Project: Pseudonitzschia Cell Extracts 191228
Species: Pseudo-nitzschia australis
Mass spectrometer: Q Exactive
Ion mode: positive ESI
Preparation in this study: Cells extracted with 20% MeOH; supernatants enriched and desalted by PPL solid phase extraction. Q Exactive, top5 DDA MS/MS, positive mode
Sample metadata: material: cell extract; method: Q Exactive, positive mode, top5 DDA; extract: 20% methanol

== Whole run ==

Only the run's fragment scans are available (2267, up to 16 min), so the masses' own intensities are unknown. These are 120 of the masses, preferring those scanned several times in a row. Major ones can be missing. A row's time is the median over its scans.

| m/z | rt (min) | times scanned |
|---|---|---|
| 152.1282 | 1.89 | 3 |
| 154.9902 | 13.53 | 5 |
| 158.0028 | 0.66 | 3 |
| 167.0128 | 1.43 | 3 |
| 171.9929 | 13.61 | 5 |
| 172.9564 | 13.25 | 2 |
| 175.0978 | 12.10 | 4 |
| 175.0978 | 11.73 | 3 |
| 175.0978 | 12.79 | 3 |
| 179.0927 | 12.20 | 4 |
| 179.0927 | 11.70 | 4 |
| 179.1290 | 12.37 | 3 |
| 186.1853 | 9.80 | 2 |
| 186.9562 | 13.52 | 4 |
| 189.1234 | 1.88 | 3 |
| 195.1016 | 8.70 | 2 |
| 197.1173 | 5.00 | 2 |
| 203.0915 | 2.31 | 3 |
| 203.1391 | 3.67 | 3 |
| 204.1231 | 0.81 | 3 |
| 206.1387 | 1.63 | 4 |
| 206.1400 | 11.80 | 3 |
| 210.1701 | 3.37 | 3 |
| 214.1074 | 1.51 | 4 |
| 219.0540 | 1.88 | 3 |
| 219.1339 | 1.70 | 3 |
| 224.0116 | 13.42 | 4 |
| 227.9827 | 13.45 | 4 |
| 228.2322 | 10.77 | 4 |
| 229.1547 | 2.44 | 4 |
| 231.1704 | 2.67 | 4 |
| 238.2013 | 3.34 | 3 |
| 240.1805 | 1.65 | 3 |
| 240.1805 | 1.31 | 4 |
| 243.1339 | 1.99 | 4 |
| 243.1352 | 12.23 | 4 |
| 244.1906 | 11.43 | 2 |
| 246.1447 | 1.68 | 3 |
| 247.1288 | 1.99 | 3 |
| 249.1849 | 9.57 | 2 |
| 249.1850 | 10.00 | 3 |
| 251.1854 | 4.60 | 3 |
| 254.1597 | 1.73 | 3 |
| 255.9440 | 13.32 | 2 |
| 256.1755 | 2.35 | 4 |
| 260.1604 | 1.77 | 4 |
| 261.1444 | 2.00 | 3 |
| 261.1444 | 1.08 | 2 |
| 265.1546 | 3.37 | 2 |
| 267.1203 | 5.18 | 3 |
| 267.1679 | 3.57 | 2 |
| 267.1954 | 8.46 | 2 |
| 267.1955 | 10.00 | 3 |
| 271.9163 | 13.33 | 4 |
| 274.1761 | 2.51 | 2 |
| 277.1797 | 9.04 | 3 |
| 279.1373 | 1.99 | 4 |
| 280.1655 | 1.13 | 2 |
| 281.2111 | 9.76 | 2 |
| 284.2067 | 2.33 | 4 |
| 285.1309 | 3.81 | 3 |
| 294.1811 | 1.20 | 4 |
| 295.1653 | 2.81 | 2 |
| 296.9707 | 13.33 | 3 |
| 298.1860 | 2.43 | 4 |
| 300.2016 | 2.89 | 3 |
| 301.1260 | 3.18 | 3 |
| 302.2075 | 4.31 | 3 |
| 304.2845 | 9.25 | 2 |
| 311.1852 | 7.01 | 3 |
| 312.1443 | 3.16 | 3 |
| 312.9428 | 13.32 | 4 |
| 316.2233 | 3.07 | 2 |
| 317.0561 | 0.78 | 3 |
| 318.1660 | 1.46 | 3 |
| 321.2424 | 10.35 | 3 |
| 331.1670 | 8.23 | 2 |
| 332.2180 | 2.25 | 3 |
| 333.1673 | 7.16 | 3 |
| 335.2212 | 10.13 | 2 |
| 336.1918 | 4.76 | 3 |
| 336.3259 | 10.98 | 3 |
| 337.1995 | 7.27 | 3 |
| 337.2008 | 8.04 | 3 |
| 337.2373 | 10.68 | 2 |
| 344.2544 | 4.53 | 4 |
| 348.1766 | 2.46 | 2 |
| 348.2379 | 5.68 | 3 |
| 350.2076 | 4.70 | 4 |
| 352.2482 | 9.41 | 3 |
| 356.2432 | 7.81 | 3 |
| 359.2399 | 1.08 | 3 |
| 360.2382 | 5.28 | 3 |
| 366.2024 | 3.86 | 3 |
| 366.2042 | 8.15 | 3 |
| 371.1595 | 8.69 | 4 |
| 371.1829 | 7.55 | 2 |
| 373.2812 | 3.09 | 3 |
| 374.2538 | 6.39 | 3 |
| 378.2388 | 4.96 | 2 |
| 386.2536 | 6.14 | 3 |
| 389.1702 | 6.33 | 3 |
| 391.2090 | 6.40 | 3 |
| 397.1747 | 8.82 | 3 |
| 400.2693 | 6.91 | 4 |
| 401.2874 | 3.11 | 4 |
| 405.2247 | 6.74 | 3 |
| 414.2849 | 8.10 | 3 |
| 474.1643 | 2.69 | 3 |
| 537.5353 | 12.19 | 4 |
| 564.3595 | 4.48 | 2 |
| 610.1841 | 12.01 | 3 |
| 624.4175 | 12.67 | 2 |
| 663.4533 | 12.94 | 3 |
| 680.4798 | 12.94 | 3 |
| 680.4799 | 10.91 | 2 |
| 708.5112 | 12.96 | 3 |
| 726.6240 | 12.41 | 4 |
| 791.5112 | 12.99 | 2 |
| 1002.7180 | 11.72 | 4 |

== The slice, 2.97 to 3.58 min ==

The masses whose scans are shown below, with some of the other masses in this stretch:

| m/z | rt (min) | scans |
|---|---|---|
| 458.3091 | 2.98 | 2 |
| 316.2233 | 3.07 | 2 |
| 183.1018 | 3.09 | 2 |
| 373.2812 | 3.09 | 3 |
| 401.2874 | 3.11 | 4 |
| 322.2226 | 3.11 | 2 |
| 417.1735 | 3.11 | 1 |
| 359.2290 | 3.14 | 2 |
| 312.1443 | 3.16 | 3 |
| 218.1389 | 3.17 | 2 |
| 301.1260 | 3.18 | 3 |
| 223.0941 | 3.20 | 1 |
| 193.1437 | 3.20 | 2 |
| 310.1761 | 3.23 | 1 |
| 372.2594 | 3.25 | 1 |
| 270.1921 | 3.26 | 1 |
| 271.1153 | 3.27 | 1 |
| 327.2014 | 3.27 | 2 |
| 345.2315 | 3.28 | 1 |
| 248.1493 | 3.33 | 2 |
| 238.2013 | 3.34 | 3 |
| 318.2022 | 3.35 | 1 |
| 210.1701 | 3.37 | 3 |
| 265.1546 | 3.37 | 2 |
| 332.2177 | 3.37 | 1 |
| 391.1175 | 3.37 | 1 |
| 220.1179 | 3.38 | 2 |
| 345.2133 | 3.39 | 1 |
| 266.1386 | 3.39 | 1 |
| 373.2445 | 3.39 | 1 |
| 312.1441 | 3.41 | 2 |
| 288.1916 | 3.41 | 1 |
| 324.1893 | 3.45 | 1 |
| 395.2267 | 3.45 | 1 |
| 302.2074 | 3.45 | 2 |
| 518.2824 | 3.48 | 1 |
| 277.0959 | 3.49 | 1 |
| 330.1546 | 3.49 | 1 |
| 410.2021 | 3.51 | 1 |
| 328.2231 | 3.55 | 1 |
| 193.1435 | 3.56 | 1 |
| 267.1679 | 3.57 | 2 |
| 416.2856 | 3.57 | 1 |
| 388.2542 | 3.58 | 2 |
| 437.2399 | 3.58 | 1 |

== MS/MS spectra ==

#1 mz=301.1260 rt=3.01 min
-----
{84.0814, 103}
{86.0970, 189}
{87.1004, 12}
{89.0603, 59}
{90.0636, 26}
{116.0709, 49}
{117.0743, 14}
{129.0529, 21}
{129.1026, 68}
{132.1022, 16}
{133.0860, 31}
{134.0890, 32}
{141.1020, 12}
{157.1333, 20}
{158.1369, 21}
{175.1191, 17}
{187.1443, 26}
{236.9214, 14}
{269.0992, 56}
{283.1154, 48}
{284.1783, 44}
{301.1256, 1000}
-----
Losses from the precursor: H2O to 283.1154, CH4O to 269.0992. Small ions: 133.0860 C6H13O3+, 132.1022 C6H14NO2+, 129.1026 C6H13N2O+, 116.0709 C5H10NO2+, 89.0603 C4H9O2+, 86.0970 C5H12N+, 84.0814 C5H10N+. Commonly read as 133.0860 (polyethylene glycol unit), 89.0603 (polyethylene glycol unit), 86.0970 (leucine or isoleucine immonium), though other structures fit. Formula candidates: C10H17N6O5+, score 0.49.

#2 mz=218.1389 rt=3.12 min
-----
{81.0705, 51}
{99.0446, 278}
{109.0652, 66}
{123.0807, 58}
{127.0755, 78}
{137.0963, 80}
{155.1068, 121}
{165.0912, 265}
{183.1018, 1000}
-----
C10H20NO4+; most likely C10H16O4 as [M+NH4]+. No structure assigned.
Peaks: 81.0705 = C6H9+; 99.0446 = C5H7O2+; 109.0652 = C7H9O+; 123.0807 = C8H11O+; 127.0755 = C7H11O2+; 137.0963 = C9H13O+; 155.1068 = C9H15O2+; 165.0912 = C10H13O2+; 183.1018 = C10H15O3+
Candidates for C10H16O4 [M+NH4]+, with the chance of each: 6,9-dioxo-decanoic acid, CC(=O)CCC(=O)CCCCC(=O)O: 18%; something else: 82%

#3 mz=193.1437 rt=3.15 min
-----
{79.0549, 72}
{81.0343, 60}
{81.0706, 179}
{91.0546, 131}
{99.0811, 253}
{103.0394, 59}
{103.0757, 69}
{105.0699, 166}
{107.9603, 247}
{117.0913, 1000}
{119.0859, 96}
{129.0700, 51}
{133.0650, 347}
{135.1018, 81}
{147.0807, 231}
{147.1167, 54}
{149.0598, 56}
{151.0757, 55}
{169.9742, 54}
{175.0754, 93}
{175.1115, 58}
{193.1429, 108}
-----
C9H21O4+; most likely C9H20O4 as [M+H]+. No structure assigned.
Peaks: 79.0549 = C6H7+; 81.0343 = C5H5O+; 81.0706 = C6H9+; 91.0546 = C7H7+; 99.0811 = C6H11O+; 103.0394 = C4H7O3+; 103.0757 = C5H11O2+; 105.0699 = C8H9+; 117.0913 = C6H13O2+; 135.1018 = C6H15O3+; 193.1429 = C9H21O4+ (precursor)

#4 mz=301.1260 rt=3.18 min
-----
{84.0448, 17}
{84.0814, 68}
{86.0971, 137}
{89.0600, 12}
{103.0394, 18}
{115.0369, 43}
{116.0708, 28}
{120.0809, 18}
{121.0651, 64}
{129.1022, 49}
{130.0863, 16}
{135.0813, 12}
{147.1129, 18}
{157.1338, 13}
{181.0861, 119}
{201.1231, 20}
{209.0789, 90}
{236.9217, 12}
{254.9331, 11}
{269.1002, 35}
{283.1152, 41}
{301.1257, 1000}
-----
Losses from the precursor: H2O to 283.1152, CH4O to 269.1002. Small ions: 147.1129 C6H15N2O2+, 130.0863 C6H12NO2+, 129.1022 C6H13N2O+, 121.0651 C8H9O+, 120.0809 C8H10N+, 116.0708 C5H10NO2+, 103.0394 C4H7O3+, 89.0600 C4H9O2+, 86.0971 C5H12N+, 84.0448 C4H6NO+. Commonly read as 86.0971 (leucine or isoleucine immonium), though other structures fit.

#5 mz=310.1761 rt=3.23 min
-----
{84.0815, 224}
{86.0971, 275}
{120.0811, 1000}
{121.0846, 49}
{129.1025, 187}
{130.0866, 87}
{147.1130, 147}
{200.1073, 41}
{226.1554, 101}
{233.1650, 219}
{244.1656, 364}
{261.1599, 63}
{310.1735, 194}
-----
C15H24N3O4+; most likely C15H23N3O4 as [M+H]+. No structure assigned. Likely class: Carboxylic acids and derivatives.
Peaks: 84.0815 = C5H10N+; 86.0971 = C5H12N+; 120.0811 = C8H10N+; 129.1025 = C6H13N2O+; 130.0866 = C6H12NO2+; 147.1130 = C6H15N2O2+; 200.1073 = C13H14NO+; 226.1554 = C11H20N3O2+; 233.1650 = C14H21N2O+; 244.1656 = C11H22N3O3+; 310.1735 = C15H24N3O4+ (precursor)

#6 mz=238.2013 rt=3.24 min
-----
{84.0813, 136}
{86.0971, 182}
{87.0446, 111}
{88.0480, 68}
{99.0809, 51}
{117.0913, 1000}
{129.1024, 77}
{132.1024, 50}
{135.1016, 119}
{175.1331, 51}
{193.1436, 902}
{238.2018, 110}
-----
Tentative composition C11H28NO4+.
Peaks: 87.0446 = C4H7O2+; 99.0809 = C6H11O+; 117.0913 = C6H13O2+; 135.1016 = C6H15O3+; 175.1331 = C9H19O3+; 193.1436 = C9H21O4+; 238.2018 = C11H28NO4+ (precursor)
Candidates for C11H24O4 [M+NH4]+, with the chance of each: 1-[1-(1-ethoxypropan-2-yloxy)propan-2-yloxy]propan-2-ol, CCOCC(C)OCC(C)OCC(C)O: 12%; 3-[3-(3-ethoxypropoxy)propoxy]propan-1-ol, CCOCCCOCCCOCCCO: 5%; something else: 83%

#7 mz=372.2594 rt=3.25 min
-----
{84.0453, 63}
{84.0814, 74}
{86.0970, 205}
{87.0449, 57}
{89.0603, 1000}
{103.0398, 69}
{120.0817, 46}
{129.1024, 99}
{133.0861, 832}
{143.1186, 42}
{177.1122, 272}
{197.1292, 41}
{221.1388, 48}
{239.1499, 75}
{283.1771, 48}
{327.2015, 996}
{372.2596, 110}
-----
The ion is C16H38NO8+. Likely class: Organooxygen compounds.
Peaks: 87.0449 = C4H7O2+; 89.0603 = C4H9O2+; 103.0398 = C4H7O3+; 133.0861 = C6H13O3+; 177.1122 = C8H17O4+; 239.1499 = C10H23O6+; 327.2015 = C14H31O8+; 372.2596 = C16H38NO8+ (precursor)

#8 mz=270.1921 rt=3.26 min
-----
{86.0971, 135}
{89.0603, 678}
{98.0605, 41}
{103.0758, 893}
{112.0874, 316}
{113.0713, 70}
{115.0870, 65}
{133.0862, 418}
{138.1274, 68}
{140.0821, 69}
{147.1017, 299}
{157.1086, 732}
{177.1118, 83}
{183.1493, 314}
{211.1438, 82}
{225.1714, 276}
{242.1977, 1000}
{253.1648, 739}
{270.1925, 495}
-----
C12H24N5O2+; most likely C12H23N5O2 as [M+H]+. No structure assigned.
Peaks: 86.0971 = C5H12N+; 98.0605 = C5H8NO+; 103.0758 = C5H11O2+; 112.0874 = C5H10N3+; 113.0713 = C5H9N2O+; 115.0870 = C5H11N2O+; 138.1274 = C9H16N+; 140.0821 = C6H10N3O+; 157.1086 = C6H13N4O+; 183.1493 = C10H19N2O+; 211.1438 = C11H19N2O2+; 225.1714 = C11H21N4O+; 242.1977 = C11H24N5O+; 270.1925 = C12H24N5O2+ (precursor)
Candidates for C12H23N5O2 [M+H]+, with the chance of each: cyclo(L-Leu-Arg), CC(C)CC1NC(=O)C(CCCNC(=N)N)NC1=O: 10%; something else: 90%

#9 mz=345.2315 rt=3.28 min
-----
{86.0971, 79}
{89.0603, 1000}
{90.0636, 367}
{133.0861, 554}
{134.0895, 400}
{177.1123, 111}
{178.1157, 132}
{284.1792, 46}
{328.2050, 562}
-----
[M+NH4]+ of C14H30O8, probably heptaethylene glycol, OCCOCCOCCOCCOCCOCCOCCO. Likely class: Organooxygen compounds. The selected precursor is its M+1 isotope peak.

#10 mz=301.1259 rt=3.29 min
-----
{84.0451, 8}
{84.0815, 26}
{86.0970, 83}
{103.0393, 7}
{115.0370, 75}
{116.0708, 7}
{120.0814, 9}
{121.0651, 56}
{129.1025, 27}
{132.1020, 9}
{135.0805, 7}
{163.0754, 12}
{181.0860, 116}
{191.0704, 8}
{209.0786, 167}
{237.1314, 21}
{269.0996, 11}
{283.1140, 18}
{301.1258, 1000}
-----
Small ions: 132.1020 C6H14NO2+, 129.1025 C6H13N2O+, 121.0651 C8H9O+, 120.0814 C8H10N+, 86.0970 C5H12N+. Commonly read as 86.0970 (leucine or isoleucine immonium), though other structures fit.

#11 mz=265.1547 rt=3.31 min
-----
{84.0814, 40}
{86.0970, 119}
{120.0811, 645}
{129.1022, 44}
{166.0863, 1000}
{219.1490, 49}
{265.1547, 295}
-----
C14H21N2O3+; most likely C14H20N2O3 as [M+H]+. No structure assigned.
Peaks: 84.0814 = C5H10N+; 86.0970 = C5H12N+; 120.0811 = C8H10N+; 129.1022 = C6H13N2O+; 166.0863 = C9H12NO2+; 219.1490 = C13H19N2O+; 265.1547 = C14H21N2O3+ (precursor)

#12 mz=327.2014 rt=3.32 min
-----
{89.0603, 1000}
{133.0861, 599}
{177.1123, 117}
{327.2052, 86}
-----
Best structure, with high confidence: heptaethylene glycol, OCCOCCOCCOCCOCCOCCOCCO (C14H30O8, [M+H]+). Likely class: Organooxygen compounds.
Peaks: 89.0603 = C4H9O2+ from *CCOCCO; 133.0861 = C6H13O3+ from *CCOCCOCCO; 177.1123 = C8H17O4+ from *CCOCCOCCOCCO; 327.2052 = C14H31O8+ (precursor)
Candidates for C14H30O8 [M+H]+, with the chance of each: heptaethylene glycol, OCCOCCOCCOCCOCCOCCOCCO: 98%; something else: 2%

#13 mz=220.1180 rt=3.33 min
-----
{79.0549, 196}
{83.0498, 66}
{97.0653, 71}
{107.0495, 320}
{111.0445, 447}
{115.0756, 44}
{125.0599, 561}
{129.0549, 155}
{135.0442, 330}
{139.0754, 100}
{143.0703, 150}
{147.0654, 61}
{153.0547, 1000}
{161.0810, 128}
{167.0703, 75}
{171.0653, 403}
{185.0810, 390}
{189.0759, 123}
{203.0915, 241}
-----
C9H18NO5+; most likely C9H14O5 as [M+NH4]+. No structure assigned.
Peaks: 79.0549 = C6H7+; 83.0498 = C5H7O+; 97.0653 = C6H9O+; 107.0495 = C7H7O+; 111.0445 = C6H7O2+; 115.0756 = C6H11O2+; 125.0599 = C7H9O2+; 129.0549 = C6H9O3+; 135.0442 = C8H7O2+; 139.0754 = C8H11O2+; 143.0703 = C7H11O3+; 147.0654 = C6H11O4+; 153.0547 = C8H9O3+; 161.0810 = C7H13O4+; 167.0703 = C9H11O3+; 171.0653 = C8H11O4+; 185.0810 = C9H13O4+; 189.0759 = C8H13O5+; 203.0915 = C9H15O5+

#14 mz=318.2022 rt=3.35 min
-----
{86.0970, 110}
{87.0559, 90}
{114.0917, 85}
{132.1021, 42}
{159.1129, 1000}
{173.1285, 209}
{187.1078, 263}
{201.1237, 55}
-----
C14H28N3O5+; most likely C14H27N3O5 as [M+H]+. No structure assigned.
Peaks: 86.0970 = C5H12N+; 87.0559 = C3H7N2O+; 114.0917 = C6H12NO+; 132.1021 = C6H14NO2+; 159.1129 = C7H15N2O2+; 173.1285 = C8H17N2O2+; 187.1078 = C8H15N2O3+; 201.1237 = C9H17N2O3+
Candidates for C14H27N3O5 [M+H]+, with the chance of each: Ser-Val-Leu, CC(C)CC(NC(=O)C(NC(=O)C(N)CO)C(C)C)C(=O)O: 25%; Ser-Val-Ile, CCC(C)C(NC(=O)C(NC(=O)C(N)CO)C(C)C)C(=O)O: 12%; something else: 63%

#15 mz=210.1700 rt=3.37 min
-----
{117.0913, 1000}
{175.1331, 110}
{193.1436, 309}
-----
C9H24NO4+; most likely C9H20O4 as [M+NH4]+. No structure assigned.
Peaks: 117.0913 = C6H13O2+; 175.1331 = C9H19O3+; 193.1436 = C9H21O4+
Candidates for C9H20O4 [M+NH4]+, with the chance of each: 1-[2-(2-hydroxypropoxy)propoxy]propan-2-ol, CC(O)COCC(C)OCC(C)O: 12%; 3-[3-(3-hydroxypropoxy)propoxy]propan-1-ol, OCCCOCCCOCCCO: 8%; something else: 80%

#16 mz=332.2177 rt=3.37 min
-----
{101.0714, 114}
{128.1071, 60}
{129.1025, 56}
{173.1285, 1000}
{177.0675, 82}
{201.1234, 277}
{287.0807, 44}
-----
C15H30N3O5+; most likely C15H29N3O5 as [M+H]+. No structure assigned.
Peaks: 101.0714 = C4H9N2O+; 128.1071 = C7H14NO+; 129.1025 = C6H13N2O+; 173.1285 = C8H17N2O2+; 201.1234 = C9H17N2O3+
Candidates for C15H29N3O5 [M+H]+, with the chance of each: Thr-Val-Leu, CC(C)CC(NC(=O)C(NC(=O)C(N)C(C)O)C(C)C)C(=O)O: 21%; Thr-Val-Ile, CCC(C)C(NC(=O)C(NC(=O)C(N)C(C)O)C(C)C)C(=O)O: 9%; something else: 70%

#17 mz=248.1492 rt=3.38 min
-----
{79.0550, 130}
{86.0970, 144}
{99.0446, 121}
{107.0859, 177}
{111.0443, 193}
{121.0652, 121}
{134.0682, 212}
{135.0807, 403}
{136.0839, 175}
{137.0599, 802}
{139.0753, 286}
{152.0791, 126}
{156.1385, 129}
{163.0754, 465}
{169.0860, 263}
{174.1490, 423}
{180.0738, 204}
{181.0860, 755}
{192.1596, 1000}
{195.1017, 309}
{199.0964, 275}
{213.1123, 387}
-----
The ion is C11H22NO5+.
Peaks: 79.0550 = C6H7+; 99.0446 = C5H7O2+; 107.0859 = C8H11+; 111.0443 = C6H7O2+; 121.0652 = C8H9O+; 135.0807 = C9H11O+; 137.0599 = C8H9O2+; 139.0753 = C8H11O2+; 156.1385 = C9H18NO+; 163.0754 = C10H11O2+; 169.0860 = C9H13O3+; 174.1490 = C9H20NO2+; 181.0860 = C10H13O3+; 192.1596 = C9H22NO3+; 195.1017 = C11H15O3+; 199.0964 = C10H15O4+; 213.1123 = C11H17O4+

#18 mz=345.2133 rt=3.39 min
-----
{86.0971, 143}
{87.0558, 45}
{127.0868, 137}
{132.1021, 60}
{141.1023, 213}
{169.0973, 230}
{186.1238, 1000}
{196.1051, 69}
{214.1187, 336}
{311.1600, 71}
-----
C15H29N4O5+; most likely C15H28N4O5 as [M+H]+. No structure assigned.
Peaks: 86.0971 = C5H12N+; 87.0558 = C3H7N2O+; 127.0868 = C6H11N2O+; 132.1021 = C6H14NO2+; 141.1023 = C7H13N2O+; 169.0973 = C8H13N2O2+; 186.1238 = C8H16N3O2+; 214.1187 = C9H16N3O3+

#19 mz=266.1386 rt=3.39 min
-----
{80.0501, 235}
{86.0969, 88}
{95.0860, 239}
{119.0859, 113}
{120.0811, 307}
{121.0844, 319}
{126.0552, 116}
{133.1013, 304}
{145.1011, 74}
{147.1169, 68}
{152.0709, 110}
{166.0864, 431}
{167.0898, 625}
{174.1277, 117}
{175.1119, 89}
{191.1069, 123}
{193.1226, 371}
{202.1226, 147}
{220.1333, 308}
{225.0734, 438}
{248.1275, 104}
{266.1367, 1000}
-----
Losses from the precursor: CH2O2 to 220.1333, CH2O2 + H2O to 202.1226, C2H5NO2 to 191.1069, C6H10O4 to 120.0811. Small ions: 174.1277 C12H16N+, 152.0709 C8H10NO2+, 147.1169 C11H15+, 145.1011 C11H13+, 133.1013 C10H13+, 126.0552 C6H8NO2+, 120.0811 C8H10N+, 119.0859 C9H11+, 95.0860 C7H11+, 86.0969 C5H12N+, 80.0501 C5H6N+. Commonly read as 120.0811 (phenylalanine immonium), though other structures fit.

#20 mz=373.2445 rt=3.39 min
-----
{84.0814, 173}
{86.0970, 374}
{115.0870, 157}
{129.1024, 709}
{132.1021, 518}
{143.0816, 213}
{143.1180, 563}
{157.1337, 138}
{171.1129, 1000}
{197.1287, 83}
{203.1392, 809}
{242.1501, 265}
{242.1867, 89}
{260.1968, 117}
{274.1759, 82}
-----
C17H33N4O5+; most likely C17H32N4O5 as [M+H]+. No structure assigned. Likely class: Polypeptides.
Peaks: 84.0814 = C5H10N+; 86.0970 = C5H12N+; 115.0870 = C5H11N2O+; 129.1024 = C6H13N2O+; 132.1021 = C6H14NO2+; 143.0816 = C6H11N2O2+; 143.1180 = C7H15N2O+; 157.1337 = C8H17N2O+; 171.1129 = C8H15N2O2+; 197.1287 = C10H17N2O2+; 203.1392 = C9H19N2O3+; 242.1501 = C11H20N3O3+; 242.1867 = C12H24N3O2+; 260.1968 = C12H26N3O3+; 274.1759 = C12H24N3O4+

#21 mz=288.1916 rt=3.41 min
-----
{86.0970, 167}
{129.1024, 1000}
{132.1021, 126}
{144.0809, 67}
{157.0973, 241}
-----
C13H26N3O4+; most likely C13H25N3O4 as [M+H]+. No structure assigned. Likely class: Carboxylic acids and derivatives.
Peaks: 86.0970 = C5H12N+; 129.1024 = C6H13N2O+; 132.1021 = C6H14NO2+; 144.0809 = C10H10N+; 157.0973 = C7H13N2O2+
Candidates for C13H25N3O4 [M+H]+, with the chance of each: Gly-Val-Leu, CC(C)CC(NC(=O)C(NC(=O)CN)C(C)C)C(=O)O: 32%; Gly-Val-Ile, CCC(C)C(NC(=O)C(NC(=O)CN)C(C)C)C(=O)O: 7%; something else: 61%

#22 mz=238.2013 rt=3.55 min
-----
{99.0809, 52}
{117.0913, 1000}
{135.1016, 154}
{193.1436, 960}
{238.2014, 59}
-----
Tentative composition C11H28NO4+.
Peaks: 99.0809 = C6H11O+; 117.0913 = C6H13O2+; 135.1016 = C6H15O3+; 193.1436 = C9H21O4+; 238.2014 = C11H28NO4+ (precursor)
Candidates for C11H24O4 [M+NH4]+, with the chance of each: 1-[1-(1-ethoxypropan-2-yloxy)propan-2-yloxy]propan-2-ol, CCOCC(C)OCC(C)OCC(C)O: 13%; 3-[3-(3-ethoxypropoxy)propoxy]propan-1-ol, CCOCCCOCCCOCCCO: 5%; something else: 82%

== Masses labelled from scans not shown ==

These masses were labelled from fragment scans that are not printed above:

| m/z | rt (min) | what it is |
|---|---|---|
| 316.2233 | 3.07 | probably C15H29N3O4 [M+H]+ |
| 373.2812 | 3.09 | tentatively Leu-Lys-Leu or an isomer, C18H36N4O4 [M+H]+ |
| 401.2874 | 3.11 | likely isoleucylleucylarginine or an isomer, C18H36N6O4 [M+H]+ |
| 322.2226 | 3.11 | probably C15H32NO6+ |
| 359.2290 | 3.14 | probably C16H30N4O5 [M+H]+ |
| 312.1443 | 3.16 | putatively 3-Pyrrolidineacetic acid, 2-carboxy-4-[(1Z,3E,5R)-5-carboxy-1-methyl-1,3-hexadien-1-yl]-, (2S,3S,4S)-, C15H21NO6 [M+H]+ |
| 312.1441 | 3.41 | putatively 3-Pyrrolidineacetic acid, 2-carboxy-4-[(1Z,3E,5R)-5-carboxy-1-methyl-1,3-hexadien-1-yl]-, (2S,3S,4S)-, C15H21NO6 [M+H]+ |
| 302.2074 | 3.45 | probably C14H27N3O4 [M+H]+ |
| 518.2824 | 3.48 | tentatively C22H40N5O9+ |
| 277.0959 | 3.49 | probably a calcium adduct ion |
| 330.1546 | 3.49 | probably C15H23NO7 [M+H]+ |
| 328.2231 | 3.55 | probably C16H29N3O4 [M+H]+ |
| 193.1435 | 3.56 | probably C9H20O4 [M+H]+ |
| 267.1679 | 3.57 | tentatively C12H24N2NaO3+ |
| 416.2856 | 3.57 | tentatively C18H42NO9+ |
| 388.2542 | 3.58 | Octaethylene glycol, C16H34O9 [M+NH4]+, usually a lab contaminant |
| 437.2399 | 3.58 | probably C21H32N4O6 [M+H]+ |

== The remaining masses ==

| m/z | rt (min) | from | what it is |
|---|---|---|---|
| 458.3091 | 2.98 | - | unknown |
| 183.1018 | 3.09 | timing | probably [M+H-H2O]+ of the molecule that gives 218.1389 (C10H16O4) |
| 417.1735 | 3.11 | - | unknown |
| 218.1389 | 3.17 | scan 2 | probably C10H16O4 [M+NH4]+ |
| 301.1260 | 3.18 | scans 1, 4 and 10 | unknown |
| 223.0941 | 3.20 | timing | probably [M+Na]+ of the molecule that gives 218.1389 (C10H16O4) |
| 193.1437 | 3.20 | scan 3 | probably C9H20O4 [M+H]+ |
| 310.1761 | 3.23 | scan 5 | probably C15H23N3O4 [M+H]+ |
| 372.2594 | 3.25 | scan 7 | C16H38NO8+ |
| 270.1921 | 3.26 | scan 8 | probably C12H23N5O2 [M+H]+ |
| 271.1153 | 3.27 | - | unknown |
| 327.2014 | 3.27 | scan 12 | heptaethylene glycol, C14H30O8 [M+H]+, usually a lab contaminant |
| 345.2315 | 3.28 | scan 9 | perhaps an isotope peak of C14H34NO8+ |
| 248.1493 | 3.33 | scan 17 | C11H22NO5+ |
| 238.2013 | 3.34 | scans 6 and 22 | tentatively C11H28NO4+ |
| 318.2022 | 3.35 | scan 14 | probably C14H27N3O5 [M+H]+ |
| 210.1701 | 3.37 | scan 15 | probably C9H20O4 [M+NH4]+ |
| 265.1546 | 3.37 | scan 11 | probably C14H20N2O3 [M+H]+ |
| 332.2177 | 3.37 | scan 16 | probably C15H29N3O5 [M+H]+ |
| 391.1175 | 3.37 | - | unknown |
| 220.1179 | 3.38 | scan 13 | probably C9H14O5 [M+NH4]+ |
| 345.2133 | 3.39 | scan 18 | probably C15H28N4O5 [M+H]+ |
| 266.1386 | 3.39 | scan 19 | unknown |
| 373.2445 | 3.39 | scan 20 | probably C17H32N4O5 [M+H]+ |
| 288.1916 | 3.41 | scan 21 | probably C13H25N3O4 [M+H]+ |
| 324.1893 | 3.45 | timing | probably [M+Na]+ of the molecule that gives 302.2074 (C14H27N3O4) |
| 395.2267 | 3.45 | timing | probably [M+Na]+ of the molecule that gives 373.2445 (C17H32N4O5) |
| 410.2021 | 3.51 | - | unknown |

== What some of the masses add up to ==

- At 3.17 min, 3 masses probably come from one molecule, C10H16O4: 218.1389 [M+NH4]+, 223.0941 [M+Na]+ and 183.1018 [M+H-H2O]+.
- At 3.39 min, 2 masses probably come from one molecule, C17H32N4O5: 373.2445 [M+H]+ and 395.2267 [M+Na]+.
- At 3.45 min, 2 masses probably come from one molecule, C14H27N3O4: 302.2074 [M+H]+ and 324.1893 [M+Na]+.